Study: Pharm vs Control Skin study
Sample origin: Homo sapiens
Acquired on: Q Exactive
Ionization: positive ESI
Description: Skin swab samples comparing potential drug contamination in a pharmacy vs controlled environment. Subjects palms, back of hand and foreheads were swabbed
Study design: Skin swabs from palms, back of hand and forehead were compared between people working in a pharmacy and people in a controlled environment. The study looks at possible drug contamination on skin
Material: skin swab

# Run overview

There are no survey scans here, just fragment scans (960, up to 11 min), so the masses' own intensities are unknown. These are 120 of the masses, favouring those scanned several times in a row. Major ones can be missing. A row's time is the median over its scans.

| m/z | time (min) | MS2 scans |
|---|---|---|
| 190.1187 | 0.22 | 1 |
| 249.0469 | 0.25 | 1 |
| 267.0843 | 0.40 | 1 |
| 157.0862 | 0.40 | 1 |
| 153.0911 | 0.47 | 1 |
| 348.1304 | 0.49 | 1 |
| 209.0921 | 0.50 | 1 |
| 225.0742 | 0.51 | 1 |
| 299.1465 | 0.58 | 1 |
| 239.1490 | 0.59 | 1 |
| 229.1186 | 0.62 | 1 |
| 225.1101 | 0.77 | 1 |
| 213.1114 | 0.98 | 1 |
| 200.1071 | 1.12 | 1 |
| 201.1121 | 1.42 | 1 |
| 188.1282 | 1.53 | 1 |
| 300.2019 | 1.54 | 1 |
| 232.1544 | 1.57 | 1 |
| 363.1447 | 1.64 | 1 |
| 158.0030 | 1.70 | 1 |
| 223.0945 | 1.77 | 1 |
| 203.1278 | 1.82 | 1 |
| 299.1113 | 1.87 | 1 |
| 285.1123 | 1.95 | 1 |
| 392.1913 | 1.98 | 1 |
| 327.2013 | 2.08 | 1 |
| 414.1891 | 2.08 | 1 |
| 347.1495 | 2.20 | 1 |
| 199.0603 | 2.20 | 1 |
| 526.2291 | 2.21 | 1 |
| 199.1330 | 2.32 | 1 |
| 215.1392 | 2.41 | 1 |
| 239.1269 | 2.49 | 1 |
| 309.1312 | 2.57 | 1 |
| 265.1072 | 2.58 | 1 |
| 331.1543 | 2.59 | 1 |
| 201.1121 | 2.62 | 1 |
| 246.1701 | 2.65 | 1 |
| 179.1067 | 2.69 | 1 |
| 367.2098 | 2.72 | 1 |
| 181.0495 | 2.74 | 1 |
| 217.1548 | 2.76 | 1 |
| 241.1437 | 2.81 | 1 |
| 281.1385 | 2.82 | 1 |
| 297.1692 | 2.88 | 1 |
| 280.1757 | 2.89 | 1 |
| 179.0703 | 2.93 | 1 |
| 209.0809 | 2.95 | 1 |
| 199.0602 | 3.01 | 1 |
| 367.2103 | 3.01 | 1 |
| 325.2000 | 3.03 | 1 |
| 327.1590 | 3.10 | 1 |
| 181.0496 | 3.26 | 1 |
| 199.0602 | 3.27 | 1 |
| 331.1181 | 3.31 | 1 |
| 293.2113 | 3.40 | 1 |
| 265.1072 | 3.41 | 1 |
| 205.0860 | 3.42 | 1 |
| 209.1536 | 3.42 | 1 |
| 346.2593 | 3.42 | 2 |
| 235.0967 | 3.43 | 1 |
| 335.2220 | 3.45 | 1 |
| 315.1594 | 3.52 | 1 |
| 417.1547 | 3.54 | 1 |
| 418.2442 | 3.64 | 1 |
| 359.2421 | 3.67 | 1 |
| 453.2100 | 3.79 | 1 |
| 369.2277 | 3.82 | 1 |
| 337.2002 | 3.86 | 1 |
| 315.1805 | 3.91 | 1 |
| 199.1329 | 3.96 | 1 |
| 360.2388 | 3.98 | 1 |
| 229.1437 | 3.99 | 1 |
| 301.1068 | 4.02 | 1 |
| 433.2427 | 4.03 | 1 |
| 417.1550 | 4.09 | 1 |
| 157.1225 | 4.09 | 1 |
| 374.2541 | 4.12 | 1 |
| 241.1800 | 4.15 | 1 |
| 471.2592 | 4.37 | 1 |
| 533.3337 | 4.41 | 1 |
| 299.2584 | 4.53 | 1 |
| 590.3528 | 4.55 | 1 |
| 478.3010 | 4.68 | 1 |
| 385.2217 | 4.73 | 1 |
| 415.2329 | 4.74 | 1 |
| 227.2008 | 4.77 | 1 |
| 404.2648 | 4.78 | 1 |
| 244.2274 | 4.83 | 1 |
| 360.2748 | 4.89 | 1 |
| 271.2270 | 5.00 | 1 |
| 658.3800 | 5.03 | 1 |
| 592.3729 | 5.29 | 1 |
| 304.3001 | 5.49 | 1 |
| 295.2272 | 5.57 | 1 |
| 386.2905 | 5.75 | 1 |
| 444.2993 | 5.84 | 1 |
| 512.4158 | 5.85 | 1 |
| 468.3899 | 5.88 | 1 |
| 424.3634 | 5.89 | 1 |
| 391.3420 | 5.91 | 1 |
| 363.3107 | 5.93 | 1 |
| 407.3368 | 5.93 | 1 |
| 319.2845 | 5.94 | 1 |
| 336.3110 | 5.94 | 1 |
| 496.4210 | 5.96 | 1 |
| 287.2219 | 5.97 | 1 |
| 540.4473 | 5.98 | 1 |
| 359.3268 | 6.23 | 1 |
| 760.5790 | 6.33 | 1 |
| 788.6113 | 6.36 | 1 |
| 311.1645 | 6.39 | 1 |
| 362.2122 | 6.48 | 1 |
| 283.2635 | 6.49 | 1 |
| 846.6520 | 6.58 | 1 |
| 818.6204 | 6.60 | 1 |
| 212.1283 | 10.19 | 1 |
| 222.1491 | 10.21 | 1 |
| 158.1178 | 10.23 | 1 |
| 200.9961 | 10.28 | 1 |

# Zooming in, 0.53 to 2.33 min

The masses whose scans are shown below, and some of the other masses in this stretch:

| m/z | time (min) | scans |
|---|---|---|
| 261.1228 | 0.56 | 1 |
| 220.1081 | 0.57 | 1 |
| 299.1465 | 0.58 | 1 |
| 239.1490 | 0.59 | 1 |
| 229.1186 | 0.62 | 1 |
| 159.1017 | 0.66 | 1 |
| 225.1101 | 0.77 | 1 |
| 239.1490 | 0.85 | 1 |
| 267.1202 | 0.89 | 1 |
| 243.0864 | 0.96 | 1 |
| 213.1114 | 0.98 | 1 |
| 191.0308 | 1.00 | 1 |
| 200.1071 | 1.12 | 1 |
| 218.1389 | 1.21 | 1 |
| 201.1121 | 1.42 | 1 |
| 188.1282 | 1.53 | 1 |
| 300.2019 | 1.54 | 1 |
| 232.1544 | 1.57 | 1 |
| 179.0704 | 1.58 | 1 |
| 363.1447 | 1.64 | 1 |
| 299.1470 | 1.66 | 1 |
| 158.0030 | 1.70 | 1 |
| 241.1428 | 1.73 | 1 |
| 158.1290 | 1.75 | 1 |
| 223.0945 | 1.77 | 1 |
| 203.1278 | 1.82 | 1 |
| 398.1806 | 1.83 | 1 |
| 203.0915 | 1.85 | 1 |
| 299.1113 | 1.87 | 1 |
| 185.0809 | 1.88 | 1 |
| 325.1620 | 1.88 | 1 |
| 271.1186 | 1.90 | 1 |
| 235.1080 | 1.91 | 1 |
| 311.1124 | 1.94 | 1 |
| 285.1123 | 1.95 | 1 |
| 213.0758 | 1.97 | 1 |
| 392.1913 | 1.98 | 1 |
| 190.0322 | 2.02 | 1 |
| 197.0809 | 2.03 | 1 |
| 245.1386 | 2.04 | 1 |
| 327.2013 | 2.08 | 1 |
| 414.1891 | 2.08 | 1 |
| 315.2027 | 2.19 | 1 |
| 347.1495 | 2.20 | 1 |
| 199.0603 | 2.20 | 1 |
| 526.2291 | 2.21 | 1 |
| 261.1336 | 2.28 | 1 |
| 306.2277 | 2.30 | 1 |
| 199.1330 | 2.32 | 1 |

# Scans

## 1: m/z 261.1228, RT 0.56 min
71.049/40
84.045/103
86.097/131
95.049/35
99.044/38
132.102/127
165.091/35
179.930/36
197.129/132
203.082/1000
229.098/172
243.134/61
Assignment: Precursor loses CH4O to 229.098. Tentative formulas, best first: C14H17N2O3+ 0.50. If C14H17N2O3+: fragment formulas: 229.098 C13H13N2O2+, 203.082 C11H11N2O2+, 86.097 C5H12N+, 84.045 C4H6NO+.

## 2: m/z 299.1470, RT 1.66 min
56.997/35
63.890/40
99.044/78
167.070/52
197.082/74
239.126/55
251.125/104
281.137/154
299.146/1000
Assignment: Ion formula probably C13H24NaO6+.
Fragment ions:
- 56.997 = C2HO2+
- 99.044 = C5H7O2+
- 197.082 = C10H13O4+
- 239.126 = C11H20NaO4+ (C2H4O2 lost)
- 251.125 = C12H20NaO4+ (CH4O2 lost)
- 281.137 = C13H22NaO5+ (H2O lost)
- 299.146 = C13H24NaO6+ precursor

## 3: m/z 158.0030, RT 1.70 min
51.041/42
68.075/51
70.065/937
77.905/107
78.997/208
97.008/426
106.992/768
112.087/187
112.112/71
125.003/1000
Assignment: Unknown.

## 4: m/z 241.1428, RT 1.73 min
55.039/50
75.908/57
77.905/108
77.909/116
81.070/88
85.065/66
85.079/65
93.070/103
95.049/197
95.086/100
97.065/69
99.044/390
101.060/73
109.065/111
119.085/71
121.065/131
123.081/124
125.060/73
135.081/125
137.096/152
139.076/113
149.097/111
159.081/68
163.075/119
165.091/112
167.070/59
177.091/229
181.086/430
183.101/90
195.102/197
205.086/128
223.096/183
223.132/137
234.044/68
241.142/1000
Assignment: Precursor loses H2O to 223.132, C2H6O to 195.102, C6H10O4 to 95.086. Small ions: 139.076 C8H11O2+, 137.096 C9H13O+, 125.060 C7H9O2+, 123.081 C8H11O+, 121.065 C8H9O+, 109.065 C7H9O+, 101.060 C5H9O2+, 99.044 C5H7O2+, 97.065 C6H9O+, 95.086 C7H11+, 95.049 C6H7O+, 93.070 C7H9+, 85.065 C5H9O+, 81.070 C6H9+.

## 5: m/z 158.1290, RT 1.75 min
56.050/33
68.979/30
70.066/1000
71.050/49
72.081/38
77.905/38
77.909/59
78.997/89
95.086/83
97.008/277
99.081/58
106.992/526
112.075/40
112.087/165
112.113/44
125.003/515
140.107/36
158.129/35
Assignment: Ion formula probably C7H16N3O+. Some main peaks are unassigned, so the spectrum may be mixed.

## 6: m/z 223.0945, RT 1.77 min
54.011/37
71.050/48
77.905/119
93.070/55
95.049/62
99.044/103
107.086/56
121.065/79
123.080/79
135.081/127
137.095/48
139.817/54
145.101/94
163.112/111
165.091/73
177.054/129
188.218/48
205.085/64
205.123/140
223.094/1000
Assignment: Ion formula probably C10H16NaO4+. A better scan would help confirm this.

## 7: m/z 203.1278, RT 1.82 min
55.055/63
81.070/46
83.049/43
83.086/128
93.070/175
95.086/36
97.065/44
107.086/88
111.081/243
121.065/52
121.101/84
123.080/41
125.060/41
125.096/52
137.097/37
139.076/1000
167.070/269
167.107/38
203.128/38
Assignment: [M+H]+ of C10H18O4; a weak lead is Sebacic acid, O=C(O)CCCCCCCCC(=O)O or something close to it.
Fragment ions:
- 55.055 = C4H7+
- 81.070 = C6H9+
- 83.049 = C5H7O+
- 83.086 = C6H11+
- 93.070 = C7H9+
- 97.065 = C6H9O+
- 107.086 = C8H11+
- 111.081 = C7H11O+ (C3H8O3 lost)
- 121.065 = C8H9O+
- 121.101 = C9H13+
- 123.080 = C8H11O+
- 125.060 = C7H9O2+
- 125.096 = C8H13O+ (C2H6O3 lost)
- 139.076 = C8H11O2+
- 203.128 = C10H19O4+ precursor
Ranked candidates for C10H18O4 [M+H]+:
- 0.44 Sebacic acid, O=C(O)CCCCCCCCC(=O)O
- 0.56 other

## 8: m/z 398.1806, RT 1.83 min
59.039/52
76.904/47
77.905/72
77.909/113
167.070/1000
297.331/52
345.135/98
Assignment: Ion formula probably C19H28NO8+. A better scan would help confirm this.
Fragment ions:
- 167.070 = C9H11O3+
- 345.135 = C19H21O6+ (2 H2O + NH3 lost)

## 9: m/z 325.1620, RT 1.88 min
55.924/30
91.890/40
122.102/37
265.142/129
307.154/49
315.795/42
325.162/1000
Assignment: Ion formula probably C15H26NaO6+. A better scan would help confirm this.

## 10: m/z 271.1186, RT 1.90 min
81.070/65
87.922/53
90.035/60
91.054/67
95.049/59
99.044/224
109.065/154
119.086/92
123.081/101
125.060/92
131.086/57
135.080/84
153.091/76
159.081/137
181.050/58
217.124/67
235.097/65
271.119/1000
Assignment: Precursor loses 2 H2O to 235.097, C6H10O4 to 125.060, C6H10O5 to 109.065, C6H12O6 to 91.054. Small ions: 131.086 C10H11+, 125.060 C7H9O2+, 123.081 C8H11O+, 119.086 C9H11+, 109.065 C7H9O+, 99.044 C5H7O2+, 95.049 C6H7O+, 91.054 C7H7+, 81.070 C6H9+.

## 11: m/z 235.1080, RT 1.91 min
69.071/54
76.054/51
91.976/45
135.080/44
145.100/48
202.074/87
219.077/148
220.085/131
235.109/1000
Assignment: Likely formula C12H14N2O3 ([M+H]+, ion C12H15N2O3+).
Fragment ions:
- 69.071 = C5H9+
- 135.080 = C9H11O+
- 202.074 = C11H10N2O2+•
- 219.077 = C11H11N2O3+ (CH4 lost)
- 220.085 = C11H12N2O3+•
- 235.109 = C12H15N2O3+ precursor

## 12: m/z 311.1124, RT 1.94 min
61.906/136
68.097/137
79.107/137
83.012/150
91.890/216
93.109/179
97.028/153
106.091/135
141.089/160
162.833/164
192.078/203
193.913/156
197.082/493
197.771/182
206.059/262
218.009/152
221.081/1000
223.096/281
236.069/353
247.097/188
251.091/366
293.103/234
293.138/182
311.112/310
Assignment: Ion formula probably C15H19O7+.
Fragment ions:
- 83.012 = C4H3O2+
- 97.028 = C5H5O2+
- 192.078 = C11H12O3+•
- 197.082 = C10H13O4+
- 206.059 = C11H10O4+•
- 221.081 = C12H13O4+ (C3H6O3 lost)
- 223.096 = C12H15O4+ (C3H4O3 lost)
- 236.069 = C12H12O5+•
- 247.097 = C14H15O4+ (CH2O2 + H2O lost)
- 251.091 = C13H15O5+ (C2H4O2 lost)
- 293.103 = C15H17O6+ (H2O lost)
- 311.112 = C15H19O7+ precursor

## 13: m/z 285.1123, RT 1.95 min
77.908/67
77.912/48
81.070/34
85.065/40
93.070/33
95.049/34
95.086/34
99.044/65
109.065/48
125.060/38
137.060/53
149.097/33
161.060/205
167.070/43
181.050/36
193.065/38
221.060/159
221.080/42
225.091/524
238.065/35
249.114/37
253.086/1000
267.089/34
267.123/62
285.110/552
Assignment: Precursor loses CH4O to 253.086, C2H4O2 to 225.091. Tentative formulas, best first: C17H17O4+ 0.86. The first would be C17H16O4 as [M+H]+. If C17H17O4+: assigned product ions: 253.086 C16H13O3+, 225.091 C15H13O2+, 221.060 C15H9O2+, 167.070 C9H11O3+, 161.060 C10H9O2+, 137.060 C8H9O2+, 109.065 C7H9O+, 99.044 C5H7O2+, 85.065 C5H9O+.

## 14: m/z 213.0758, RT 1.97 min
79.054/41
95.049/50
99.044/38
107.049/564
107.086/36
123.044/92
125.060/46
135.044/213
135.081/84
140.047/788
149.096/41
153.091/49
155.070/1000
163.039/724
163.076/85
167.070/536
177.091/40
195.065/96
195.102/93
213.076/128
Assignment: [M+H]+ of C10H12O5, probably Danielone, COc1cc(C(=O)CO)cc(OC)c1O. Likely class: Organooxygen compounds.
Fragment ions:
- 79.054 = C6H7+
- 95.049 = C6H7O+
- 107.049 = C7H7O+
- 123.044 = C7H7O2+ (C3H6O3 lost)
- 125.060 = C7H9O2+ (C3H4O3 lost)
- 135.044 = C8H7O2+ methylenedioxybenzyl or methoxybenzoyl
- 135.081 = C9H11O+ (CH2O4 lost)
- 140.047 = C7H8O3+•
- 155.070 = C8H11O3+ (*c1cc(OC)c(O)c(OC)c1)
- 163.039 = C9H7O3+
- 167.070 = C9H11O3+ (CH2O2 lost)
- 195.065 = C10H11O4+ (H2O lost)
- 213.076 = C10H13O5+ precursor
Ranked candidates for C10H12O5 [M+H]+:
- 0.74 Danielone, COc1cc(C(=O)CO)cc(OC)c1O
- 0.26 other

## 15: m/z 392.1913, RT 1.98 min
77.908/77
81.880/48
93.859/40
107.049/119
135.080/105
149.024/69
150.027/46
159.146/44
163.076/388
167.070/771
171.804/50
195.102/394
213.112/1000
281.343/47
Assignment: [M+NH4]+ of C17H26O9; a weak lead is Dihydrosyringin, COc1cc(CCCO)cc(OC)c1OC1OC(CO)C(O)C(O)C1O or something close to it. Likely class: Organooxygen compounds.
Fragment ions:
- 107.049 = C7H7O+
- 135.080 = C9H11O+
- 149.024 = C8H5O3+
- 163.076 = C10H11O2+
- 167.070 = C9H11O3+
- 195.102 = C11H15O3+
- 213.112 = C11H17O4+

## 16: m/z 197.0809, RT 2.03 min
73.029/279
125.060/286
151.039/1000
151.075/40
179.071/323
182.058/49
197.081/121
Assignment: Tentatively beta-Hydroxypropiovanillone, COc1cc(C(=O)CCO)ccc1O (C10H12O4, [M+H]+). Likely class: Organooxygen compounds.
Fragment ions:
- 73.029 = C3H5O2+
- 125.060 = C7H9O2+ (C3H4O2 lost)
- 151.039 = C8H7O3+ (C2H6O lost)
- 151.075 = C9H11O2+ (CH2O2 lost)
- 179.071 = C10H11O3+ (H2O lost)
- 197.081 = C10H13O4+ precursor
Ranked candidates for C10H12O4 [M+H]+:
- 0.58 beta-Hydroxypropiovanillone, COc1cc(C(=O)CCO)ccc1O
- 0.03 3-hydroxy-1-(3-hydroxy-4-methoxyphenyl)propan-1-one, COc1ccc(C(=O)CCO)cc1O
- 0.39 other

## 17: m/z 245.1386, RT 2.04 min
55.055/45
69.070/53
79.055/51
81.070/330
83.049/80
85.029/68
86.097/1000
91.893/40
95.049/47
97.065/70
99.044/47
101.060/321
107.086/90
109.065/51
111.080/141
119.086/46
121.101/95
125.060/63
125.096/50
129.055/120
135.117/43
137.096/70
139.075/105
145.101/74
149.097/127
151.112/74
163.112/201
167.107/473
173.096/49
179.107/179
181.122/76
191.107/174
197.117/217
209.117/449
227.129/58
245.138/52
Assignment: Precursor loses 2 H2O to 209.117, 3 H2O to 191.107. Small ions: 167.107 C10H15O2+, 151.112 C10H15O+, 139.075 C8H11O2+, 137.096 C9H13O+, 129.055 C6H9O3+, 125.060 C7H9O2+, 121.101 C9H13+, 111.080 C7H11O+, 109.065 C7H9O+, 107.086 C8H11+, 101.060 C5H9O2+, 97.065 C6H9O+, 86.097 C5H12N+, 85.029 C4H5O2+, 83.049 C5H7O+, 81.070 C6H9+, 79.055 C6H7+, 69.070 C5H9+.

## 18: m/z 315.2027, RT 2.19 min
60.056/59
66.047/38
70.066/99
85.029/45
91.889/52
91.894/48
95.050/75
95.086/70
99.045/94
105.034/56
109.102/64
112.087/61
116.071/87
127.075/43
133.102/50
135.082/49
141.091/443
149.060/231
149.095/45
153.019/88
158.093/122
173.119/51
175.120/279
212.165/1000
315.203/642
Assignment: Likely formula C14H26N4O4 ([M+H]+, ion C14H27N4O4+). Likely class: Carboxylic acids and derivatives.
Fragment ions:
- 70.066 = C4H8N+
- 85.029 = C4H5O2+
- 95.050 = C6H7O+
- 95.086 = C7H11+
- 99.045 = C5H7O2+
- 105.034 = C7H5O+
- 109.102 = C8H13+
- 112.087 = C5H10N3+
- 116.071 = C5H10NO2+
- 127.075 = C7H11O2+
- 133.102 = C10H13+
- 135.082 = C9H11O+
- 141.091 = C8H13O2+
- 149.060 = C9H9O2+
- 153.019 = C7H5O4+
- 158.093 = C6H12N3O2+
- 175.120 = C6H15N4O2+
- 212.165 = C12H22NO2+
- 315.203 = C14H27N4O4+ precursor

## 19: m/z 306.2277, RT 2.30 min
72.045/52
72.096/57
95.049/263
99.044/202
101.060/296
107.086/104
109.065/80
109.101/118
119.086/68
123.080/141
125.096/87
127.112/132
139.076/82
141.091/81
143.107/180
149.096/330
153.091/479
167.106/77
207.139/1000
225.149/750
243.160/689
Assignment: Likely formula C15H28O5 ([M+NH4]+, ion C15H32NO5+).
Fragment ions:
- 95.049 = C6H7O+
- 99.044 = C5H7O2+
- 101.060 = C5H9O2+
- 107.086 = C8H11+
- 109.065 = C7H9O+
- 109.101 = C8H13+
- 119.086 = C9H11+
- 123.080 = C8H11O+
- 125.096 = C8H13O+
- 127.112 = C8H15O+
- 139.076 = C8H11O2+
- 141.091 = C8H13O2+
- 143.107 = C8H15O2+
- 149.096 = C10H13O+
- 153.091 = C9H13O2+
- 167.106 = C10H15O2+
- 207.139 = C13H19O2+
- 225.149 = C13H21O3+
- 243.160 = C13H23O4+

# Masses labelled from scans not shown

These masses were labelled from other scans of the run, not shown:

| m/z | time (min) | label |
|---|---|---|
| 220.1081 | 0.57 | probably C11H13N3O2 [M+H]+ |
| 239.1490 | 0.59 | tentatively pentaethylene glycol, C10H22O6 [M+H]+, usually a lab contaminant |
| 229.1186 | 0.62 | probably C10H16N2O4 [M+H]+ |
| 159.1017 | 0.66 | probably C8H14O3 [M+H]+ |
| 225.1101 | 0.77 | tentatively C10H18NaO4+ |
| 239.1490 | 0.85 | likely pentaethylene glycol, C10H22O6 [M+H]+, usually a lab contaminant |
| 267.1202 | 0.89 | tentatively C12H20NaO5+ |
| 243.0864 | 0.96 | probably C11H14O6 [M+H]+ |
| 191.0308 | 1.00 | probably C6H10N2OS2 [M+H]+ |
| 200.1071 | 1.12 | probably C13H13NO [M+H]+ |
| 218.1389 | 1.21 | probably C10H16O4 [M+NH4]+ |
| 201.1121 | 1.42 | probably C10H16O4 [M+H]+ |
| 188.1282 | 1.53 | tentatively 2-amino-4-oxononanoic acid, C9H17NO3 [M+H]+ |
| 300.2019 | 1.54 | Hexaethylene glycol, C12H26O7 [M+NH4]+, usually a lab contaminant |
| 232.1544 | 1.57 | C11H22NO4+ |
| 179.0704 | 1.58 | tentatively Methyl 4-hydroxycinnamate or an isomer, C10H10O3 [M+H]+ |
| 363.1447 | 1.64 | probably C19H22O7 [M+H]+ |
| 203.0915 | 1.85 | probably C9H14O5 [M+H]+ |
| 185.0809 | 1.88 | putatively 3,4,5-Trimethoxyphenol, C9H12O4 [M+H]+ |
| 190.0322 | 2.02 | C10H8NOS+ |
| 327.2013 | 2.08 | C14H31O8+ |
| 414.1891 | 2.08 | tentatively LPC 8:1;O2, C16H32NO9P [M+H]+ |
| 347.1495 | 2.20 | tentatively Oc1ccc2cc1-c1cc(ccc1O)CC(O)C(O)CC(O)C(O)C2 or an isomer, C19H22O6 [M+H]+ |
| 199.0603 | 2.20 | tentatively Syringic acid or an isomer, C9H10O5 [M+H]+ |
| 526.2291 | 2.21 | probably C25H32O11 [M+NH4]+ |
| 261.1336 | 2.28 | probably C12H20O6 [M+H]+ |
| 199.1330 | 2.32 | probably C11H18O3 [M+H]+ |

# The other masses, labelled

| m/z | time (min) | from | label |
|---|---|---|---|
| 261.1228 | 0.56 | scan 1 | unlabelled |
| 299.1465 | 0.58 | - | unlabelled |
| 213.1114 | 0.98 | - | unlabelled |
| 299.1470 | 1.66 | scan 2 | tentatively C13H24NaO6+ |
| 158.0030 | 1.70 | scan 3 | unlabelled |
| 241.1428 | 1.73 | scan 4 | unlabelled |
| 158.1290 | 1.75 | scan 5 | tentatively C7H16N3O+ (the spectrum may be mixed) |
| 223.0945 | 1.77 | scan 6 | tentatively C10H16NaO4+ |
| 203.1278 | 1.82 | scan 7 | tentatively Sebacic acid or an isomer, C10H18O4 [M+H]+ |
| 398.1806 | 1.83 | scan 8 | tentatively C19H28NO8+ |
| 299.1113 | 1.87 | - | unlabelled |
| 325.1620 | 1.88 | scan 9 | tentatively C15H26NaO6+ |
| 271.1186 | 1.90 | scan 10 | unlabelled |
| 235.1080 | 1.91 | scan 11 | probably C12H14N2O3 [M+H]+ |
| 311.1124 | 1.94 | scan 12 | tentatively C15H19O7+ |
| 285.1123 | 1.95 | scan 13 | unlabelled |
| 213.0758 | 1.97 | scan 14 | likely Danielone, C10H12O5 [M+H]+ |
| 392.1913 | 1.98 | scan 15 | tentatively Dihydrosyringin or an isomer, C17H26O9 [M+NH4]+ |
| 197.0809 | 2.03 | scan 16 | tentatively beta-Hydroxypropiovanillone, C10H12O4 [M+H]+ |
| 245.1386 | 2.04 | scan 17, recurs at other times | unlabelled (perhaps background, or a peak's tail) |
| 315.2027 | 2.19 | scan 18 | probably C14H26N4O4 [M+H]+ |
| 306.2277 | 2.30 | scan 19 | probably C15H28O5 [M+NH4]+ |